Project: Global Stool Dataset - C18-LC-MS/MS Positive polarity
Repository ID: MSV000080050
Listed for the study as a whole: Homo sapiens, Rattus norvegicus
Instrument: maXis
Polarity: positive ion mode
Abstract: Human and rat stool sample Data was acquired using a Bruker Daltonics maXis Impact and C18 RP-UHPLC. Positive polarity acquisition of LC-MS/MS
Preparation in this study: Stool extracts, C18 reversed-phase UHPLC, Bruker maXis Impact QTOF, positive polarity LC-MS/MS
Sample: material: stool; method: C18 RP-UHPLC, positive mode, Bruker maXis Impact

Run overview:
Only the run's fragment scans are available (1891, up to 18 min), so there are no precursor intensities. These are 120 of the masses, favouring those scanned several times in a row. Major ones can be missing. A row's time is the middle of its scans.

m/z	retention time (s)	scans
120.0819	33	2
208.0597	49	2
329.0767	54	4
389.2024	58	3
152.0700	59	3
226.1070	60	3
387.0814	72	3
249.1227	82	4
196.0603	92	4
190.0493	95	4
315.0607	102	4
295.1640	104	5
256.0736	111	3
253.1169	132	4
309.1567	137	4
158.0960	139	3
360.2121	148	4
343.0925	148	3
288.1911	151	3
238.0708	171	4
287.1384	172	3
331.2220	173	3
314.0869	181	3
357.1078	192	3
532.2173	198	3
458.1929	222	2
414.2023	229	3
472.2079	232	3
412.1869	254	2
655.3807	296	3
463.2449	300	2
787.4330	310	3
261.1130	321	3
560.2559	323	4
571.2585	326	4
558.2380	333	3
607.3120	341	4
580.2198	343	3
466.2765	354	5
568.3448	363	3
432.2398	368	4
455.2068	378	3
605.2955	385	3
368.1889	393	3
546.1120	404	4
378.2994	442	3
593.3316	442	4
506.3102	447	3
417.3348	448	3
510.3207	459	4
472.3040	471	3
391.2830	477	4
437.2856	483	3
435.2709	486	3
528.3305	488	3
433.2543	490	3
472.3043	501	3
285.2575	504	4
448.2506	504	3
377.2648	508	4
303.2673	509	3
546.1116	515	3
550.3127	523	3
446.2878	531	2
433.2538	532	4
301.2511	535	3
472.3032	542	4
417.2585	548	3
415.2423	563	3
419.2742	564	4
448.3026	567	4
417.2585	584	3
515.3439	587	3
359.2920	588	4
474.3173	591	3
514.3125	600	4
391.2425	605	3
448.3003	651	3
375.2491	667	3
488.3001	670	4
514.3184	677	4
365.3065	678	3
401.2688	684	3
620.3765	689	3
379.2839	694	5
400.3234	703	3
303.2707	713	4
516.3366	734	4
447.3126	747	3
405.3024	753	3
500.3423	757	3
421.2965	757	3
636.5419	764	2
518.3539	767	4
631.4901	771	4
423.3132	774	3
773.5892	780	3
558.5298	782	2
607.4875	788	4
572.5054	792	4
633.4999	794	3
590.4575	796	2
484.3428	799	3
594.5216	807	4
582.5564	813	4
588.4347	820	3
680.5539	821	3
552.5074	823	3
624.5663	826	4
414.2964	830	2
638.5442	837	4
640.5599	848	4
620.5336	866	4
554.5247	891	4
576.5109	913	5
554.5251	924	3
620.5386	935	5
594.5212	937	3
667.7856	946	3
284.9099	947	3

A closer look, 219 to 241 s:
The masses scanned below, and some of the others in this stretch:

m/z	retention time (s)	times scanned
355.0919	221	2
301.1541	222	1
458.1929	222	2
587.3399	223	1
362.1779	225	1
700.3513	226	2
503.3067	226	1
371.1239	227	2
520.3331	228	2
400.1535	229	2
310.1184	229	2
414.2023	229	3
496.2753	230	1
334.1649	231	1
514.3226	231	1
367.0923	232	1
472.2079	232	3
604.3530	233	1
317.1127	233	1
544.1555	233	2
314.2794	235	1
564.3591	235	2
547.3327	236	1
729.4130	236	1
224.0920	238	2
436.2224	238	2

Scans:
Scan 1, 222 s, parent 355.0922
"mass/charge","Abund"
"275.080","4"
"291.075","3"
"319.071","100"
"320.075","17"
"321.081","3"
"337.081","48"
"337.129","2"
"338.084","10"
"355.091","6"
C18H15N2O6+; most likely C18H14N2O6 as [M+H]+. No structure assigned.
Chance of each structure for C18H14N2O6 [M+H]+:
pyrazolofluostatin B, CC1(O)c2[nH]nc3c(O)c4c(c(c23)C(O)C1O)C(=O)c1cccc(O)c1-4: 0.18
none of these: 0.82
Fragment ions:
275.080: C17H11N2O2+ loss of CH4O4
319.071: C18H11N2O4+ loss of 2 H2O
337.081: C18H13N2O5+ loss of H2O
355.091: precursor

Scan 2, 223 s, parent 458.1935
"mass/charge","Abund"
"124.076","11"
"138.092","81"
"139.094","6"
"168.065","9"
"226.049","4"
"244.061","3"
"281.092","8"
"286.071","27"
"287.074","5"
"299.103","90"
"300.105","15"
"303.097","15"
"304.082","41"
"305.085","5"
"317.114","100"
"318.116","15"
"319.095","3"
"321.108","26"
Tentative composition C23H28N3O7+.
Fragment ions:
124.076: C7H10NO+
138.092: C8H12NO+
168.065: C8H10NO3+
281.092: C16H13N2O3+
286.071: C15H12NO5+
299.103: C16H15N2O4+
303.097: C15H15N2O5+
304.082: C15H14NO6+
321.108: C15H17N2O6+

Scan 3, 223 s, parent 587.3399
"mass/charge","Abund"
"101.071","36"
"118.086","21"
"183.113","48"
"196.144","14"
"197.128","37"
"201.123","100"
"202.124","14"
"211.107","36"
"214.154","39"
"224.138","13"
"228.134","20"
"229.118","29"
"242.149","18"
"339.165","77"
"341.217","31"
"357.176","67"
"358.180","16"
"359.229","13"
C26H47N6O9+; most likely C26H46N6O9 as [M+H]+. No structure assigned.
Fragment ions:
101.071: C4H9N2O+
118.086: C5H12NO2+
183.113: C9H15N2O2+
196.144: C10H18N3O+
197.128: C10H17N2O2+
201.123: C9H17N2O3+
211.107: C10H15N2O3+
214.154: C10H20N3O2+
224.138: C11H18N3O2+
242.149: C11H20N3O3+
357.176: C15H25N4O6+

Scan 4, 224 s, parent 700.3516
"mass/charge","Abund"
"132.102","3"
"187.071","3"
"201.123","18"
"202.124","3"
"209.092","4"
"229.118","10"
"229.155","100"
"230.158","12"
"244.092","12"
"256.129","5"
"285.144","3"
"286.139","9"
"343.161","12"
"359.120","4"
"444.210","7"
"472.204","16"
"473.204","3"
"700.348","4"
Tentative composition C30H50N7O12+.
Fragment ions:
201.123: C9H17N2O3+
229.155: C11H21N2O3+
343.161: C14H23N4O6+
472.204: C19H30N5O9+
700.348: precursor

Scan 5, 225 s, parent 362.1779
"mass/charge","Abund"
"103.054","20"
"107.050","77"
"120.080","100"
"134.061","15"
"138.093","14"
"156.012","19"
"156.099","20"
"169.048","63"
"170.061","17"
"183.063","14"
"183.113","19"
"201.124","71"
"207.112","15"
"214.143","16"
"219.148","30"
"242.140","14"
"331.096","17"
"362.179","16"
Fragments with one fitting formula: 120.080 C8H10N+, 107.050 C7H7O+, 103.054 C8H7+.

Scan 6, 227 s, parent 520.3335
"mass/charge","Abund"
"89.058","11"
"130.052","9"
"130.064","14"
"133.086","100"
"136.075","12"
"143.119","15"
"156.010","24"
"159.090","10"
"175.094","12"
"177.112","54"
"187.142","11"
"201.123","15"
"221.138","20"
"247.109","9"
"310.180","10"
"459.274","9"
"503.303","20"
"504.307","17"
[M+NH4]+ of C22H46O12, probably undecaethylene glycol, OCCOCCOCCOCCOCCOCCOCCOCCOCCOCCOCCO. A better scan would help confirm this.
Chance of each structure for C22H46O12 [M+NH4]+:
undecaethylene glycol, OCCOCCOCCOCCOCCOCCOCCOCCOCCOCCOCCO: 0.79
CCOC(O)COCCOCCOCCOCCOCCOCCOCCOCCOCCO: 0.03
none of these: 0.18
Fragment ions:
133.086: C6H13O3+ from *CCOCCOCCO
177.112: C8H17O4+ from *CCOCCOCCOCCO
221.138: C10H21O5+ from *CCOCCOCCOCCOCCO
503.303: C22H47O12+ loss of NH3

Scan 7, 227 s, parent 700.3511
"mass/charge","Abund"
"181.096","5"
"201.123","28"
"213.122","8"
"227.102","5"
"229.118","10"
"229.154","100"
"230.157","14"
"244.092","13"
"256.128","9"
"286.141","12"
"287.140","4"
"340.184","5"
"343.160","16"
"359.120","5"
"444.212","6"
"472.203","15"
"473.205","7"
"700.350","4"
Tentative composition C30H50N7O12+.
Fragment ions:
181.096: C9H13N2O2+
201.123: C9H17N2O3+
213.122: C10H17N2O3+
229.154: C11H21N2O3+
340.184: C16H26N3O5+
472.203: C19H30N5O9+
700.350: precursor

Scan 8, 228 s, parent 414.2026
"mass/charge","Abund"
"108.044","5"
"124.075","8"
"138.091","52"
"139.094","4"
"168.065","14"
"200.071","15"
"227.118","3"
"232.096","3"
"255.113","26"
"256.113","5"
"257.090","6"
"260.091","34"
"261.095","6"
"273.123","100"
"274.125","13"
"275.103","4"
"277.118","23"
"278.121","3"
Fragments with one fitting formula: 168.065 C8H10NO3+, 138.091 C8H12NO+, 108.044 C6H6NO+.

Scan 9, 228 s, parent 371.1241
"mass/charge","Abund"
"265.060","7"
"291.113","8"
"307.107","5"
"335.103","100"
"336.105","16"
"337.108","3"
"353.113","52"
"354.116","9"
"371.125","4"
Ion formula C19H19N2O6+; adduct and structure open.
Fragment ions:
265.060: C15H9N2O3+
291.113: C18H15N2O2+ loss of CH4O4
307.107: C18H15N2O3+ loss of CH2O2 + H2O
335.103: C19H15N2O4+ loss of 2 H2O
353.113: C19H17N2O5+ loss of H2O
371.125: precursor

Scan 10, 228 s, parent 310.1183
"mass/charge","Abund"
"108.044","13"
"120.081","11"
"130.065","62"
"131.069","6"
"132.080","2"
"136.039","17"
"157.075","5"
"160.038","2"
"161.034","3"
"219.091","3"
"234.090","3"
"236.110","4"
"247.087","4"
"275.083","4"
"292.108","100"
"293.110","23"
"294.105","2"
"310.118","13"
C17H16N3O3+; most likely C17H15N3O3 as [M+H]+. No structure assigned.
Fragment ions:
108.044: C6H6NO+
120.081: C8H10N+
130.065: C9H8N+
136.039: C7H6NO2+
157.075: C10H9N2+
247.087: C16H11N2O+ loss of CH5NO2
292.108: C17H14N3O2+ loss of H2O
310.118: precursor

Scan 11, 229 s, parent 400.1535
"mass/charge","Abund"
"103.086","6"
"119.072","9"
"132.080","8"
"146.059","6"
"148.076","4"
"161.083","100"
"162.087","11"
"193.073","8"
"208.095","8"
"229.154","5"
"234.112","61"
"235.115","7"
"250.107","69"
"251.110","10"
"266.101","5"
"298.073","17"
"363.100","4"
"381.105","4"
Fragments with one fitting formula: 132.080 C9H10N+, 103.086 C4H11N2O+.

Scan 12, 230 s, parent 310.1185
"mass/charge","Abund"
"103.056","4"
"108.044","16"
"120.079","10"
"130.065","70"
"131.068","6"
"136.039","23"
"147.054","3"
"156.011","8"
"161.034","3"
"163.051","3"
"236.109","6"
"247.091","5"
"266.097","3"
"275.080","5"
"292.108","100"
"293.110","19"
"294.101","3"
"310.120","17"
C17H16N3O3+; most likely C17H15N3O3 as [M+H]+. No structure assigned.
Fragment ions:
108.044: C6H6NO+
120.079: C8H10N+
130.065: C9H8N+
136.039: C7H6NO2+
275.080: C17H11N2O2+ loss of H2O + NH3
292.108: C17H14N3O2+ loss of H2O
310.120: precursor

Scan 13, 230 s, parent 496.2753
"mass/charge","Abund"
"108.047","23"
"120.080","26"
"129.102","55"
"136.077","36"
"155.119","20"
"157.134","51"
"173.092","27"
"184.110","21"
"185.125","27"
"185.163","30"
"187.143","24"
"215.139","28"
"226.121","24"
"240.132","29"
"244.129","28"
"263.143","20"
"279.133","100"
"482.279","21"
Fragments with one fitting formula: 157.134 C8H17N2O+, 129.102 C6H13N2O+, 120.080 C8H10N+.

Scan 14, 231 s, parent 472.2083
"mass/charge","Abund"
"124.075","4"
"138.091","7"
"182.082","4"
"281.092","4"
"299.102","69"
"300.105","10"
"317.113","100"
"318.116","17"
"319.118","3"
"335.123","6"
Tentative composition C24H30N3O7+.
Fragment ions:
124.075: C7H10NO+
138.091: C8H12NO+
299.102: C16H15N2O4+
317.113: C16H17N2O5+
335.123: C16H19N2O6+

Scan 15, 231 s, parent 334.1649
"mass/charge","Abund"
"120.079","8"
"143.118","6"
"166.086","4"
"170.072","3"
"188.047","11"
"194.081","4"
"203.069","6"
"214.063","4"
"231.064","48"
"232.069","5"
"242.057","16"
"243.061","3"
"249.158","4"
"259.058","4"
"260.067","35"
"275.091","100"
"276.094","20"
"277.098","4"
Tentative composition C18H24NO5+.
Fragment ions:
188.047: C11H8O3+•
194.081: C10H12NO3+
203.069: C12H11O3+
231.064: C13H11O4+
260.067: C14H12O5+•
275.091: C15H15O5+ loss of C3H9N

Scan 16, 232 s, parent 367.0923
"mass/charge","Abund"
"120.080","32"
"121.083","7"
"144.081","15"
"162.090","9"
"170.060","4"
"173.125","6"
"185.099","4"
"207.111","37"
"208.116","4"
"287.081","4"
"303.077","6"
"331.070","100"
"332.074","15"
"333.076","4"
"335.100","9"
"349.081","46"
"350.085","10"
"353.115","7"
Tentative composition C19H15N2O6+.
Fragment ions:
144.081: C10H10N+
170.060: C11H8NO+
303.077: C18H11N2O3+ loss of CH2O2 + H2O
331.070: C19H11N2O4+ loss of 2 H2O
349.081: C19H13N2O5+ loss of H2O

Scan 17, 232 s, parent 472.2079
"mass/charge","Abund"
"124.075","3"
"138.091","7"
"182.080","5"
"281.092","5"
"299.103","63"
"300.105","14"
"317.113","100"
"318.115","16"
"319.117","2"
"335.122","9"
Tentative composition C24H30N3O7+.
Fragment ions:
138.091: C8H12NO+
182.080: C9H12NO3+
281.092: C16H13N2O3+
299.103: C16H15N2O4+
317.113: C16H17N2O5+
335.122: C16H19N2O6+

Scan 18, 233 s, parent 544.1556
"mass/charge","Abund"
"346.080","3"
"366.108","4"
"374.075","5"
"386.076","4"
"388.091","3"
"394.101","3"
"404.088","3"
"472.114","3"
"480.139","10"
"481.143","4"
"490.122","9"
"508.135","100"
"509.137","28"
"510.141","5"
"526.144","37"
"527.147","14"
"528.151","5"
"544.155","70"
Formula only (level 4): C24H20F3N7O5, [M+H]+.
Fragment ions:
490.122: C24H15F3N7O2+ loss of 3 H2O
508.135: C24H17F3N7O3+ loss of 2 H2O
526.144: C24H19F3N7O4+ loss of H2O
544.155: precursor

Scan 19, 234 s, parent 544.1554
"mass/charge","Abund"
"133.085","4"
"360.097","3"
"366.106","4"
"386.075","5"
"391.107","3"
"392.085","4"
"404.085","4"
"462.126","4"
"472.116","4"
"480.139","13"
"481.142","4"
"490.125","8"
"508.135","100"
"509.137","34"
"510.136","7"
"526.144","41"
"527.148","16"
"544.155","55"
Losses from the precursor: H2O to 526.144, 2 H2O to 508.135, CH2O2 + H2O to 480.139.

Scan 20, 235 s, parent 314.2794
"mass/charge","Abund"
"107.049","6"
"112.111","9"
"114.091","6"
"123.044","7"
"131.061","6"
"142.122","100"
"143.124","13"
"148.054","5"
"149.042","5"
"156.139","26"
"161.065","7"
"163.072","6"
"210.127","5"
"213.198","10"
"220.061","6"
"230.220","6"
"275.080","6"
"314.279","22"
C17H36N3O2+; most likely C17H35N3O2 as [M+H]+. No structure assigned. A better scan would help confirm this.
Fragment ions:
107.049: C7H7O+
112.111: C7H14N+
114.091: C6H12NO+
123.044: C7H7O2+
142.122: C8H16NO+
314.279: precursor

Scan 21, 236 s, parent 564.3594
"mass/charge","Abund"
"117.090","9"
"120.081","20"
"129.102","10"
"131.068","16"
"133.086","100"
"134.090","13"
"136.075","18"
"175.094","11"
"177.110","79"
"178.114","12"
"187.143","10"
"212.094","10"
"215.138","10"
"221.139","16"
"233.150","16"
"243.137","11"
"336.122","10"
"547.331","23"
Ion formula C24H54NO13+; adduct and structure open.
Fragment ions:
117.090: C6H13O2+
133.086: C6H13O3+
175.094: C8H15O4+
221.139: C10H21O5+
243.137: C16H19O2+
547.331: C24H51O13+ loss of NH3

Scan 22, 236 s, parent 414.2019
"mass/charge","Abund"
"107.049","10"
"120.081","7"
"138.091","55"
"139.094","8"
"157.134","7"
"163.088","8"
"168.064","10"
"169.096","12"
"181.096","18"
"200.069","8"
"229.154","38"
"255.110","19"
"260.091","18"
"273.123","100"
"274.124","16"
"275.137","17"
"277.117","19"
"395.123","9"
Tentative composition C22H28N3O5+.
Fragment ions:
107.049: C7H7O+
120.081: C8H10N+
138.091: C8H12NO+
157.134: C8H17N2O+
168.064: C8H10NO3+
169.096: C8H13N2O2+
181.096: C9H13N2O2+
200.069: C12H10NO2+
229.154: C11H21N2O3+
255.110: C15H15N2O2+
260.091: C14H14NO4+
273.123: C15H17N2O3+
275.137: C15H19N2O3+
277.117: C14H17N2O4+

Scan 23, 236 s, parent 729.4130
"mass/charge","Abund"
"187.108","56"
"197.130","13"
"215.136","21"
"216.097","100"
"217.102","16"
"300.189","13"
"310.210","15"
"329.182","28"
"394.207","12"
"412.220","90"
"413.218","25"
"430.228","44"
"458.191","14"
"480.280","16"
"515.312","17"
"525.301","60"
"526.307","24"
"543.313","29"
Tentative composition C32H57N8O11+.
Fragment ions:
187.108: C8H15N2O3+
216.097: C8H14N3O4+
310.210: C16H28N3O3+
412.220: C18H30N5O6+

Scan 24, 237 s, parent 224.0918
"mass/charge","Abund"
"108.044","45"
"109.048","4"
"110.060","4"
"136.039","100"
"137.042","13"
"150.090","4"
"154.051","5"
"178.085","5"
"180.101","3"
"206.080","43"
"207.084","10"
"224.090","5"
Level 3: related to the [M+H]+ ion of N-Acetyl Mesalazine, CC(=O)Nc1ccc(O)c(C(=O)O)c1, with +C2H4 (+28.0313 Da). That gives C11H13NO4 ([M+H]+). The scaffold is a hypothesis.
Fragment ions:
108.044: C6H6NO+
136.039: C7H6NO2+ loss of C4H8O2
178.085: C10H12NO2+ loss of CH2O2
180.101: C10H14NO2+ loss of CO2
206.080: C11H12NO3+ loss of H2O
224.090: precursor

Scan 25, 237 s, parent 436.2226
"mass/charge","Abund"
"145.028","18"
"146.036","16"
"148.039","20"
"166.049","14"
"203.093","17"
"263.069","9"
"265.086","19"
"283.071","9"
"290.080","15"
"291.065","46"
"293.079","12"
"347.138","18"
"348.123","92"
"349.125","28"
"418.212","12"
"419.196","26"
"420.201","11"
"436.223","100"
C25H30N3O4+; most likely C25H29N3O4 as [M+H]+. No structure assigned.
Chance of each structure for C25H29N3O4 [M+H]+:
Cadabicine, O=C1C=Cc2ccc(O)c(c2)Oc2ccc(cc2)C=CC(=O)NCCCNCCCCN1: 0.28
O=C1C=Cc2ccc(cc2)Oc2cc(ccc2O)C=CC(=O)NCCCNCCCCN1 (in silico): 0.08
none of these: 0.64
Fragment ions:
145.028: C9H5O2+
146.036: C9H6O2+•
148.039: C8H6NO2+
166.049: C8H8NO3+
203.093: C12H13NO2+•
263.069: C17H11O3+
265.086: C17H13O3+
283.071: C15H11N2O4+
290.080: C18H12NO3+
291.065: C18H11O4+
293.079: C18H13O4+
347.138: C21H19N2O3+ loss of C4H11NO
348.123: C21H18NO4+ loss of C4H12N2
418.212: C25H28N3O3+ loss of H2O
419.196: C25H27N2O4+ loss of NH3
436.223: precursor

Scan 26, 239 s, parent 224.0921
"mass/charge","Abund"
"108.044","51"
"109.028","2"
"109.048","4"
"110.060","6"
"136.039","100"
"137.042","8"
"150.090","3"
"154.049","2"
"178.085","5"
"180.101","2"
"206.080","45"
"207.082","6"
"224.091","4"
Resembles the [M+H]+ spectrum of N-Acetyl Mesalazine (CC(=O)Nc1ccc(O)c(C(=O)O)c1, m/z 196.0604); the precursor differs by +C2H4. Formula C11H13NO4, [M+H]+. The scaffold is a hypothesis.
Fragment ions:
108.044: C6H6NO+
136.039: C7H6NO2+ loss of C4H8O2
154.049: C7H8NO3+ loss of C4H6O
178.085: C10H12NO2+ loss of CH2O2
180.101: C10H14NO2+ loss of CO2
206.080: C11H12NO3+ loss of H2O
224.091: precursor

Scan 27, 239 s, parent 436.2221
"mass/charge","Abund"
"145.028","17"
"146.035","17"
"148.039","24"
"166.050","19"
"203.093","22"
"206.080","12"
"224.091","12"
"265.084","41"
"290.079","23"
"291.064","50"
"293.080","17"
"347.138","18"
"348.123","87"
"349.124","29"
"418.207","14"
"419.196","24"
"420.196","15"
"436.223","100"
C25H30N3O4+; most likely C25H29N3O4 as [M+H]+. No structure assigned.
Chance of each structure for C25H29N3O4 [M+H]+:
Cadabicine, O=C1C=Cc2ccc(O)c(c2)Oc2ccc(cc2)C=CC(=O)NCCCNCCCCN1: 0.28
O=C1C=Cc2ccc(cc2)Oc2cc(ccc2O)C=CC(=O)NCCCNCCCCN1 (in silico): 0.08
none of these: 0.64
Fragment ions:
145.028: C9H5O2+
146.035: C9H6O2+•
148.039: C8H6NO2+
166.050: C8H8NO3+
203.093: C12H13NO2+•
206.080: C11H12NO3+
224.091: C11H14NO4+
265.084: C17H13O3+
290.079: C18H12NO3+
291.064: C18H11O4+
293.080: C18H13O4+
347.138: C21H19N2O3+ loss of C4H11NO
348.123: C21H18NO4+ loss of C4H12N2
419.196: C25H27N2O4+ loss of NH3
436.223: precursor

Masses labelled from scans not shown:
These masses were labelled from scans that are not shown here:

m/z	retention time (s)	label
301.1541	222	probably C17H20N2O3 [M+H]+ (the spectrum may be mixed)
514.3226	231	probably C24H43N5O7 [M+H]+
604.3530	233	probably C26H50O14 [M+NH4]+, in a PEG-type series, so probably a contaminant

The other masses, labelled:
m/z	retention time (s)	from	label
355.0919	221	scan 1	probably C18H14N2O6 [M+H]+
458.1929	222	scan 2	tentatively C23H28N3O7+
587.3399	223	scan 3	probably C26H46N6O9 [M+H]+
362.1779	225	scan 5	unknown
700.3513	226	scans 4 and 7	tentatively C30H50N7O12+
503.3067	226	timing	probably [M+H]+ of the molecule that gives 520.3331 (likely undecaethylene glycol), usually a lab contaminant
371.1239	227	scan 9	C19H19N2O6+
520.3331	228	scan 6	likely undecaethylene glycol, C22H46O12 [M+NH4]+, usually a lab contaminant
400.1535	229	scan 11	unknown
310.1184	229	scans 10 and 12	probably C17H15N3O3 [M+H]+
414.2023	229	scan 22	tentatively C22H28N3O5+
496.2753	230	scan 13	unknown
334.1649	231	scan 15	tentatively C18H24NO5+
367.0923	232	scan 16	tentatively C19H15N2O6+
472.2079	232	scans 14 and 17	tentatively C24H30N3O7+
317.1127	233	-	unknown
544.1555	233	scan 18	probably C24H20F3N7O5 [M+H]+
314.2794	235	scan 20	probably C17H35N3O2 [M+H]+
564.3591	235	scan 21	C24H54NO13+, in a PEG-type series, so probably a contaminant
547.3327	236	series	likely a PEG-type polymer or detergent, one of a series 44.026 Da apart in neutral mass
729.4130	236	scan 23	tentatively C32H57N8O11+
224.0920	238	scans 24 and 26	probably C11H13NO4 [M+H]+
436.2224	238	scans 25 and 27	probably C25H29N3O4 [M+H]+

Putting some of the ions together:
- At 228 s, 2 masses probably come from one molecule, likely undecaethylene glycol (C22H46O12), usually a lab contaminant: 520.3331 [M+NH4]+ and 503.3067 [M+H]+.